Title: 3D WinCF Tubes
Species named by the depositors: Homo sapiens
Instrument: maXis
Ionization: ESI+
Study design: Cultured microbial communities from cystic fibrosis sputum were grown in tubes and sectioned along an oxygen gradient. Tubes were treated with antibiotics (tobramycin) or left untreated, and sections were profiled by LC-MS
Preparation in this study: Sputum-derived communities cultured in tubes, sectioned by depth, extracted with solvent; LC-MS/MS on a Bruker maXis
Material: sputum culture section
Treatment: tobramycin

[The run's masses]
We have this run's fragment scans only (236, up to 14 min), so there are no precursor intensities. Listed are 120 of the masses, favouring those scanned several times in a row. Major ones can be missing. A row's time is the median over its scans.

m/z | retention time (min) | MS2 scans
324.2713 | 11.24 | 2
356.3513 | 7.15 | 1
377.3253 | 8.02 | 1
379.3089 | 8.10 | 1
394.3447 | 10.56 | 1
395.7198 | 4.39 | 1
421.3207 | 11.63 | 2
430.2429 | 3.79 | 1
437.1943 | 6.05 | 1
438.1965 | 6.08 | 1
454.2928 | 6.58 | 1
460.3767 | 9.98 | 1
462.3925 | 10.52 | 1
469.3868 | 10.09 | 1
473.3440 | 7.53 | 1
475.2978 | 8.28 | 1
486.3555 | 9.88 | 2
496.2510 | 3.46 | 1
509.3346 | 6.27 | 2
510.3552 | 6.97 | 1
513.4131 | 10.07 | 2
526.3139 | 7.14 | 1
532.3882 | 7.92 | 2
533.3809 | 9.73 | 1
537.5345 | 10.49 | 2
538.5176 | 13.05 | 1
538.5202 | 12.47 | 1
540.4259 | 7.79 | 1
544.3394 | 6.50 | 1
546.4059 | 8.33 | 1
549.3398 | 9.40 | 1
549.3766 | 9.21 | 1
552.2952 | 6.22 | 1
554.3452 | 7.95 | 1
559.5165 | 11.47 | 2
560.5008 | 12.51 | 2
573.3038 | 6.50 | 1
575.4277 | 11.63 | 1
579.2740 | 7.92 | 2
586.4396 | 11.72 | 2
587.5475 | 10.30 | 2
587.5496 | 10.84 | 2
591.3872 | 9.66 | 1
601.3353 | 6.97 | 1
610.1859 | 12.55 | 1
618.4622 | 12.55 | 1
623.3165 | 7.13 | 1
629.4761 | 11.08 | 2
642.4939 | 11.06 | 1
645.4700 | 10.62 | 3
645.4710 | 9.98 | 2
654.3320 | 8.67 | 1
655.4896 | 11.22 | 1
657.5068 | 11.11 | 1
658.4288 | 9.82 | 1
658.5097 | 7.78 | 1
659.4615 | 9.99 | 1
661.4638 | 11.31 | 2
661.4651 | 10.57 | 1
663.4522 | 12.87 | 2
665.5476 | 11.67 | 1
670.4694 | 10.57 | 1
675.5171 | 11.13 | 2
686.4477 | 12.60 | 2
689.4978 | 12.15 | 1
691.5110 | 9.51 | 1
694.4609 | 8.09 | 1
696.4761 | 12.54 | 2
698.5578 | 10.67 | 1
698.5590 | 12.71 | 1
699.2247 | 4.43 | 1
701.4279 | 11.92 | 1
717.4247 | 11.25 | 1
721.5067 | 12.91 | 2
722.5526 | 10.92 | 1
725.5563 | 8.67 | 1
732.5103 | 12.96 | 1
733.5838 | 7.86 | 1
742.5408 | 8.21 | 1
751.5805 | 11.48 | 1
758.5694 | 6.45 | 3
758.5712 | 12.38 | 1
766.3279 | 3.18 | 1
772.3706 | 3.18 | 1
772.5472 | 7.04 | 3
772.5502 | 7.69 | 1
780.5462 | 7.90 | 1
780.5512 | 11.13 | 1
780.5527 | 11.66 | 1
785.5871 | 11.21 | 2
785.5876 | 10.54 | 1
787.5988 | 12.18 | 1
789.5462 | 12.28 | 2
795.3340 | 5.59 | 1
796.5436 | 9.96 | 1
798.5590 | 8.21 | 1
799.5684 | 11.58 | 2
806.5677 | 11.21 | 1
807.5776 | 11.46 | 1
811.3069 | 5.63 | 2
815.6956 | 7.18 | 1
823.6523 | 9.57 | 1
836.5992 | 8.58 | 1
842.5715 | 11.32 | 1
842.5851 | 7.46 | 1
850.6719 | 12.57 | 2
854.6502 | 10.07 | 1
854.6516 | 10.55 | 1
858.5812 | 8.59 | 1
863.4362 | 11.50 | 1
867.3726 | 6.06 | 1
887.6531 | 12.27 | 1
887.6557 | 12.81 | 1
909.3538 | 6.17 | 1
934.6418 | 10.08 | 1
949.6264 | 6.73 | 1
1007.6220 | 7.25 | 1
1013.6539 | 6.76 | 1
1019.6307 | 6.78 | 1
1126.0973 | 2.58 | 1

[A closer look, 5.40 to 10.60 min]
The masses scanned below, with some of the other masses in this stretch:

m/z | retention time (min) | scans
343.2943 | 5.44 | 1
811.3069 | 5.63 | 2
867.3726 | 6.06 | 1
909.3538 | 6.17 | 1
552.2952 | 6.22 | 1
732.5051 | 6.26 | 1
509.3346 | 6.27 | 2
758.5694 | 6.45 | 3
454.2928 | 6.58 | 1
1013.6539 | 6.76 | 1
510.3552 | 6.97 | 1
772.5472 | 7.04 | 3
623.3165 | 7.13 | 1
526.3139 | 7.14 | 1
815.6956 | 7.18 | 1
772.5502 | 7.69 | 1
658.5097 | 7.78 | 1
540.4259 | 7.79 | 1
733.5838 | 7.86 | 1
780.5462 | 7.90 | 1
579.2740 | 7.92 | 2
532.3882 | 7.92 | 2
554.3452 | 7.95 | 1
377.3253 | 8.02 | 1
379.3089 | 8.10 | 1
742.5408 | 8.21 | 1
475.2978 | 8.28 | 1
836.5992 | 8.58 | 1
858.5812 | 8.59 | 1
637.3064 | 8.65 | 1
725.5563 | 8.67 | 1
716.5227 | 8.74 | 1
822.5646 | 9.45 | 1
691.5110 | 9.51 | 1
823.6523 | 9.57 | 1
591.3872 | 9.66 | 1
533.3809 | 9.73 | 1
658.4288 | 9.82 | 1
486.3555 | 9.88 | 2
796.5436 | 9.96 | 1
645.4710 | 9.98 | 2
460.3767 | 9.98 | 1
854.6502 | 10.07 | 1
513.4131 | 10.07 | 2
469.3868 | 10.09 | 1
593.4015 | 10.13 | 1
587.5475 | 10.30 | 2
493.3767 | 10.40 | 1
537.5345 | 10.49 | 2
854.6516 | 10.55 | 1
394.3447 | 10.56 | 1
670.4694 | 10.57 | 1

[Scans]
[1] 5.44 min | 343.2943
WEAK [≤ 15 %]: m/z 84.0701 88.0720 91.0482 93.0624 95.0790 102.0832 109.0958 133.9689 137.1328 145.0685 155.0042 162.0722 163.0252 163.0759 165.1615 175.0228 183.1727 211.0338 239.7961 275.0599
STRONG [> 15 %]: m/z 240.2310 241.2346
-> Best ion formula, uncertain: C19H39N2O3+. Estimated probability 0.90.
Peak formulas, by exact mass: m/z 137.1328 C10H17+ | m/z 163.0759 C10H11O2+ | m/z 183.1727 C12H23O+ (C7H16N2O2 lost) | m/z 240.2310 C15H30NO+ (C4H9NO2 lost)

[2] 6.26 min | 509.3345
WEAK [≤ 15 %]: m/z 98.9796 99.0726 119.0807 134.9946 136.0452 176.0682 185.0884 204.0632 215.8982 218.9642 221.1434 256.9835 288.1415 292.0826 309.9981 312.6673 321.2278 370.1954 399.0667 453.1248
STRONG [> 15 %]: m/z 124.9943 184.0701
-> Best ion formula, uncertain: C24H50N2O7P+. A better scan would help confirm this.

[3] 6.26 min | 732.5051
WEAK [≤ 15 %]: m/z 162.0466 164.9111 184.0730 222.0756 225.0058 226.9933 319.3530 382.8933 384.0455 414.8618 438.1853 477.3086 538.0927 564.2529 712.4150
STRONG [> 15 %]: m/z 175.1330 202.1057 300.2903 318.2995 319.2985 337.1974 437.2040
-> Candidate ion formulas, none certain: C42H70NO9+, score 0.12.

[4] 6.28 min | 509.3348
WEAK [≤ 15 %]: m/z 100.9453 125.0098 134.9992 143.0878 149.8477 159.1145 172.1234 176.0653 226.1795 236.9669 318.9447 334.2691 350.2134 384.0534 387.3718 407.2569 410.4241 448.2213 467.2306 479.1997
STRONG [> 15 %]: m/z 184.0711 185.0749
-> Best ion formula, uncertain: C24H50N2O7P+. A better scan would help confirm this. Estimated probability 0.71.
Peak formulas, by exact mass: m/z 226.1795 C13H24NO2+
Structure candidates for C24H49N2O7P [M+H]+, most likely first: 0.24 CCCCCCCCCCCCCCCC(=O)NC(COP(=O)([O-])OCC[N+](C)(C)C)C(=O)O | 0.76 not listed

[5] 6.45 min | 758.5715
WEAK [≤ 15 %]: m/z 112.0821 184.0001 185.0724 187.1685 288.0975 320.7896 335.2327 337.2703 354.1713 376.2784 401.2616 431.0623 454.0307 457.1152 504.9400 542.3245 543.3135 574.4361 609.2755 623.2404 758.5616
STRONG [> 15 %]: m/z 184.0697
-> Best ion formula, uncertain: C42H81NO8P+.

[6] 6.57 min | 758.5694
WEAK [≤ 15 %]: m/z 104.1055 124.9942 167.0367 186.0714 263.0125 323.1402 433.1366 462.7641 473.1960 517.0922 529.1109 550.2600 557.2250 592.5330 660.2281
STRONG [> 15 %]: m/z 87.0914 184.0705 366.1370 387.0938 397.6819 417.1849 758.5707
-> Best ion formula, uncertain: C42H81NO8P+.

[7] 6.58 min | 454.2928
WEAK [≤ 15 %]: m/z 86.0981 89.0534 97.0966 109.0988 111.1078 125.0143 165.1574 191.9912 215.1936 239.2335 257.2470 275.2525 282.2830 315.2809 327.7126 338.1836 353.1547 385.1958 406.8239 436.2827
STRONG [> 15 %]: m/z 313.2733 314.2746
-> lysophosphatidylethanolamine; LPE 16:0; C21H44NO7P; [M+H]+. The spectrum gives chain length, not branching or attachment site.
Peak formulas, by exact mass: m/z 257.2470 C16H33O2+ (C5H12NO5P lost) | m/z 313.2733 C19H37O3+ (C2H8NO4P lost) | m/z 436.2827 C21H43NO6P+ (H2O lost)

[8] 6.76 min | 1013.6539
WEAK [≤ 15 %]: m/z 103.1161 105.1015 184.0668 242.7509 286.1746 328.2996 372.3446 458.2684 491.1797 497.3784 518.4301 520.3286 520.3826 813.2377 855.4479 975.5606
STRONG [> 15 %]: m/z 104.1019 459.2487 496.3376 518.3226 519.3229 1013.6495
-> Ion formula C48H100N2NaO14P2+; adduct and structure open. Another ion of the same compound would help confirm this. Estimated probability 0.95.
Peak formulas, by exact mass: m/z 105.1015 C4H13N2O+ | m/z 328.2996 C23H38N+ | m/z 372.3446 C22H46NO3+ | m/z 1013.6495 C48H100N2NaO14P2+ precursor

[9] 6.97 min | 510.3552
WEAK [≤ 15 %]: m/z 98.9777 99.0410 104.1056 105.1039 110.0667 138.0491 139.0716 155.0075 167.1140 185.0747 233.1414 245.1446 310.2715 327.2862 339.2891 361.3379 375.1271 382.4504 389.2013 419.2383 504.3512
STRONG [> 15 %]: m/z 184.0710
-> Lipid: LPC 17:0 (C25H52NO7P, [M+H]+).
Peak formulas, by exact mass: m/z 104.1056 C5H14NO+ | m/z 310.2715 C19H36NO2+ | m/z 327.2862 C20H39O3+ (C5H14NO4P lost) | m/z 339.2891 C21H39O3+

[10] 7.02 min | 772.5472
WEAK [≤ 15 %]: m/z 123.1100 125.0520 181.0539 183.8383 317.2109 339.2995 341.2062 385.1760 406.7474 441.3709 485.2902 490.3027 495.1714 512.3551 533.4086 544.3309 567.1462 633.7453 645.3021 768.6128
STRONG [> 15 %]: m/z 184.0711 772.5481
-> Tentatively the lipid PC 34:2;O2 (C42H80NO10P, [M+H-H2O]+). Estimated probability 0.57.
Peak formulas, by exact mass: m/z 317.2109 C20H29O3+ | m/z 341.2062 C15H34O6P+ | m/z 441.3709 C30H49O2+ | m/z 533.4086 C33H58O3P+ | m/z 772.5481 C42H79NO9P+ precursor

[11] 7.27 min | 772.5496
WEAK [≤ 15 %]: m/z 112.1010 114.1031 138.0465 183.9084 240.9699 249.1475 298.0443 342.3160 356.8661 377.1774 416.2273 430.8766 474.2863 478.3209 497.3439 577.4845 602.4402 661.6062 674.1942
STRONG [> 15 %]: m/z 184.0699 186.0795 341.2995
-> Best ion formula, uncertain: C42H79NO9P+.

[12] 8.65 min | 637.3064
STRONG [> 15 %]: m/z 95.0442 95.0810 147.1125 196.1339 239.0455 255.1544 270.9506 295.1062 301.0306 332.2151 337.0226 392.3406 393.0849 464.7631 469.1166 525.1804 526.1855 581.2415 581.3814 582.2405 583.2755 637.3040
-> Neutral losses: 3 H2O to 583.2755, C4H8 to 581.2415.

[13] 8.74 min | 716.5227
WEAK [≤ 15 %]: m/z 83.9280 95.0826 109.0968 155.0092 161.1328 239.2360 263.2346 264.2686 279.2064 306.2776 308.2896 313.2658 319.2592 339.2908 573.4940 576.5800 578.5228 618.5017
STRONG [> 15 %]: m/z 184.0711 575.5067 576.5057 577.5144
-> Ion formula C39H75NO8P+; adduct and structure open. Estimated probability 0.99. Likely class: Glycerophospholipids.
Peak formulas, by exact mass: m/z 155.0092 C3H8O5P+ | m/z 161.1328 C12H17+ | m/z 239.2360 C16H31O+ | m/z 263.2346 C18H31O+ | m/z 264.2686 C18H34N+ | m/z 279.2064 C14H32O3P+ | m/z 306.2776 C20H36NO+ | m/z 319.2592 C21H35O2+ | m/z 576.5057 C33H71NO4P+ (C6H4O4 lost) | m/z 577.5144 C37H69O4+ (C2H6NO4P lost)

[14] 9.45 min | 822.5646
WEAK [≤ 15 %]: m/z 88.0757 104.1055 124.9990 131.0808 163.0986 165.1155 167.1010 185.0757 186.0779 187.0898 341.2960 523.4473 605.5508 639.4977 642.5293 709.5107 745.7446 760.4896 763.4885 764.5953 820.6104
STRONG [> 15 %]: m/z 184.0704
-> Best ion formula, uncertain: C46H81NO9P+.

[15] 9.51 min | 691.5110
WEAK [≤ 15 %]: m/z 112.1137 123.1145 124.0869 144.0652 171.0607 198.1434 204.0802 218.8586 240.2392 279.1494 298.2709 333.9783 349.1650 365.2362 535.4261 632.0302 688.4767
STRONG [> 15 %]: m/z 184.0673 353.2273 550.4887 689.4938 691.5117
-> Neutral losses: C2H8NO4P to 550.4887. By mass alone: 144.0652 C6H10NO3+.

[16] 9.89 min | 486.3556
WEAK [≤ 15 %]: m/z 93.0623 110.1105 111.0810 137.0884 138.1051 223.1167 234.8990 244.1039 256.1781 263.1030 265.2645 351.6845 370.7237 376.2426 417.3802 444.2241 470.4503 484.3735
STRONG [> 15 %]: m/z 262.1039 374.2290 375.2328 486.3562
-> C28H49NNaO4+; most likely C28H49NO4 as [M+Na]+. No structure assigned. Estimated probability 0.80. Likely class: Fatty Acyls. Another ion of the same compound would help confirm this.
Peak formulas, by exact mass: m/z 111.0810 C7H11O+ | m/z 262.1039 C12H17NNaO4+ | m/z 374.2290 C20H33NNaO4+ (C8H16 lost) | m/z 376.2426 C20H35NNaO4+ (C8H14 lost) | m/z 486.3562 C28H49NNaO4+ precursor

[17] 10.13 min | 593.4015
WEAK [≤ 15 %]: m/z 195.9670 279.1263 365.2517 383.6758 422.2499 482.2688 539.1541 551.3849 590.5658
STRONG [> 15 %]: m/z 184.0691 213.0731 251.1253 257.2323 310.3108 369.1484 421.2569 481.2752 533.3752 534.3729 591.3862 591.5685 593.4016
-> Ion formula C32H58NaO8+; adduct and structure open. A better scan would help confirm this.

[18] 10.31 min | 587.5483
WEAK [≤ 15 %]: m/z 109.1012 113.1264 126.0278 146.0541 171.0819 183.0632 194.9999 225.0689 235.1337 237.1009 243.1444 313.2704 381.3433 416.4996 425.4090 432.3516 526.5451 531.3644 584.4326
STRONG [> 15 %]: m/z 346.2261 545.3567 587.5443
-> Ion formula C36H72N2NaO2+; adduct and structure open. Another ion of the same compound would help confirm this.

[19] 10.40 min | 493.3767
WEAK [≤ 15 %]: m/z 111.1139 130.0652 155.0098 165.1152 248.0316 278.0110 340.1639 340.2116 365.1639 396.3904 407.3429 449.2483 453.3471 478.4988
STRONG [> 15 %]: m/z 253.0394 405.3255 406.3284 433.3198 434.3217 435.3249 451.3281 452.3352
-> Neutral losses: C3H6 to 451.3281. By mass alone: 130.0652 C9H8N+.

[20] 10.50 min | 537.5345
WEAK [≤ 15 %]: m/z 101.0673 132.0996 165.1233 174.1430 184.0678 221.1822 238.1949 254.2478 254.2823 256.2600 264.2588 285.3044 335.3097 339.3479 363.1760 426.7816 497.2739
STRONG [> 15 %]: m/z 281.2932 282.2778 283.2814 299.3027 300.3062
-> Best ion formula, uncertain: C34H69N2O2+. Estimated probability 0.58. Likely class: Fatty Acyls.
Peak formulas, by exact mass: m/z 254.2478 C16H32NO+ | m/z 254.2823 C17H36N+ | m/z 281.2932 C18H37N2+ | m/z 282.2778 C18H36NO+ | m/z 299.3027 C18H39N2O+
Structure candidates for C34H68N2O2 [M+H]+, most likely first: 0.27 N-[2-(hexadecanoylamino)ethyl]hexadecanamide, CCCCCCCCCCCCCCCC(=O)NCCNC(=O)CCCCCCCCCCCCCCC | 0.73 not listed

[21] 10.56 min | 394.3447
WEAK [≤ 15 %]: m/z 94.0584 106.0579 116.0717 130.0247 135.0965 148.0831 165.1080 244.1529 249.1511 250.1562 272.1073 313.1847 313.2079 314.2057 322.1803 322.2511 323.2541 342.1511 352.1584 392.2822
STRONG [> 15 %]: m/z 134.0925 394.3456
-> Ion formula C28H44N+; adduct and structure open. A better scan would help confirm this.

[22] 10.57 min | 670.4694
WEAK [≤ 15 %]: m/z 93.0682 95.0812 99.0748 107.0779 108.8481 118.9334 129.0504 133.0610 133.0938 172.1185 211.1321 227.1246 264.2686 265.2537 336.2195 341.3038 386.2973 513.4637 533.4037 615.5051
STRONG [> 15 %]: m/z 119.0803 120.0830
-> Best ion formula, uncertain: C40H64NO7+. This spectrum alone may not be enough to confirm it.

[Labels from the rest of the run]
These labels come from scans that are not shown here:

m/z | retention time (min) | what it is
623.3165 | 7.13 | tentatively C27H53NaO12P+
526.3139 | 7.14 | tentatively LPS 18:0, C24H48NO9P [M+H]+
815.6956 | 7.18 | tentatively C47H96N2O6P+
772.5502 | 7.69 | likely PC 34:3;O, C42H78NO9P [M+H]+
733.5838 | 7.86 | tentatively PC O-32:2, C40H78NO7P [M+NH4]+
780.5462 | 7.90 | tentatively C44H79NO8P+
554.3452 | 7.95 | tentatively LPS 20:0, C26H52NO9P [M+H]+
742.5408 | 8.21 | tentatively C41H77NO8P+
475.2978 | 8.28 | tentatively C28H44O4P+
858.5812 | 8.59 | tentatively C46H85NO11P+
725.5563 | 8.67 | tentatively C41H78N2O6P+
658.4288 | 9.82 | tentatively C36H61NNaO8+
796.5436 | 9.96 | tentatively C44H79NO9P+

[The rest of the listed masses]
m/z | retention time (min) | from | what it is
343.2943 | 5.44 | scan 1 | tentatively C19H39N2O3+
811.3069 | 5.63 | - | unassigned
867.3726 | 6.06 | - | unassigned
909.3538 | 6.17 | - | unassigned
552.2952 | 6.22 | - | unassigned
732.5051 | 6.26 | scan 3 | unassigned
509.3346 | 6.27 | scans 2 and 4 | tentatively C24H50N2O7P+
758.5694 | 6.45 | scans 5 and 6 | tentatively C42H81NO8P+
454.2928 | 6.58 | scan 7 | LPE 16:0, C21H44NO7P [M+H]+
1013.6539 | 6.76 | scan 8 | probably C48H100N2NaO14P2+
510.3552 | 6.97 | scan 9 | LPC 17:0, C25H52NO7P [M+H]+
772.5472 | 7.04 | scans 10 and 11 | tentatively PC 34:2;O2, C42H80NO10P [M+H-H2O]+
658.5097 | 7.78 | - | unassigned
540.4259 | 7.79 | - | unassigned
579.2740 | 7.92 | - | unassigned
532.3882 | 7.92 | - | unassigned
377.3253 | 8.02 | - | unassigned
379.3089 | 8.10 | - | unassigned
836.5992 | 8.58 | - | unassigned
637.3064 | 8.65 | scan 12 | unassigned
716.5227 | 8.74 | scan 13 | C39H75NO8P+
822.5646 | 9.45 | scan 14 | tentatively C46H81NO9P+
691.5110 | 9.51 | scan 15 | unassigned
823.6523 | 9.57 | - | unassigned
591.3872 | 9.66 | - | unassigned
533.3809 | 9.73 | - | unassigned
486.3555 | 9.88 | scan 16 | probably C28H49NO4 [M+Na]+
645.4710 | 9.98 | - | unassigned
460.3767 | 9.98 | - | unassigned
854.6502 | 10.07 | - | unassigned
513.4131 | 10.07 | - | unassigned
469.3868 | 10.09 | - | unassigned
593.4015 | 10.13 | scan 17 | probably C32H58NaO8+
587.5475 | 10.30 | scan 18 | probably C36H72N2NaO2+
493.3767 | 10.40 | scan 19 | unassigned
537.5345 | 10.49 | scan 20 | tentatively C34H69N2O2+
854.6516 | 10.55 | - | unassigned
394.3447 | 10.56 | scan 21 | probably C28H44N+
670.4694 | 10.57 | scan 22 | tentatively C40H64NO7+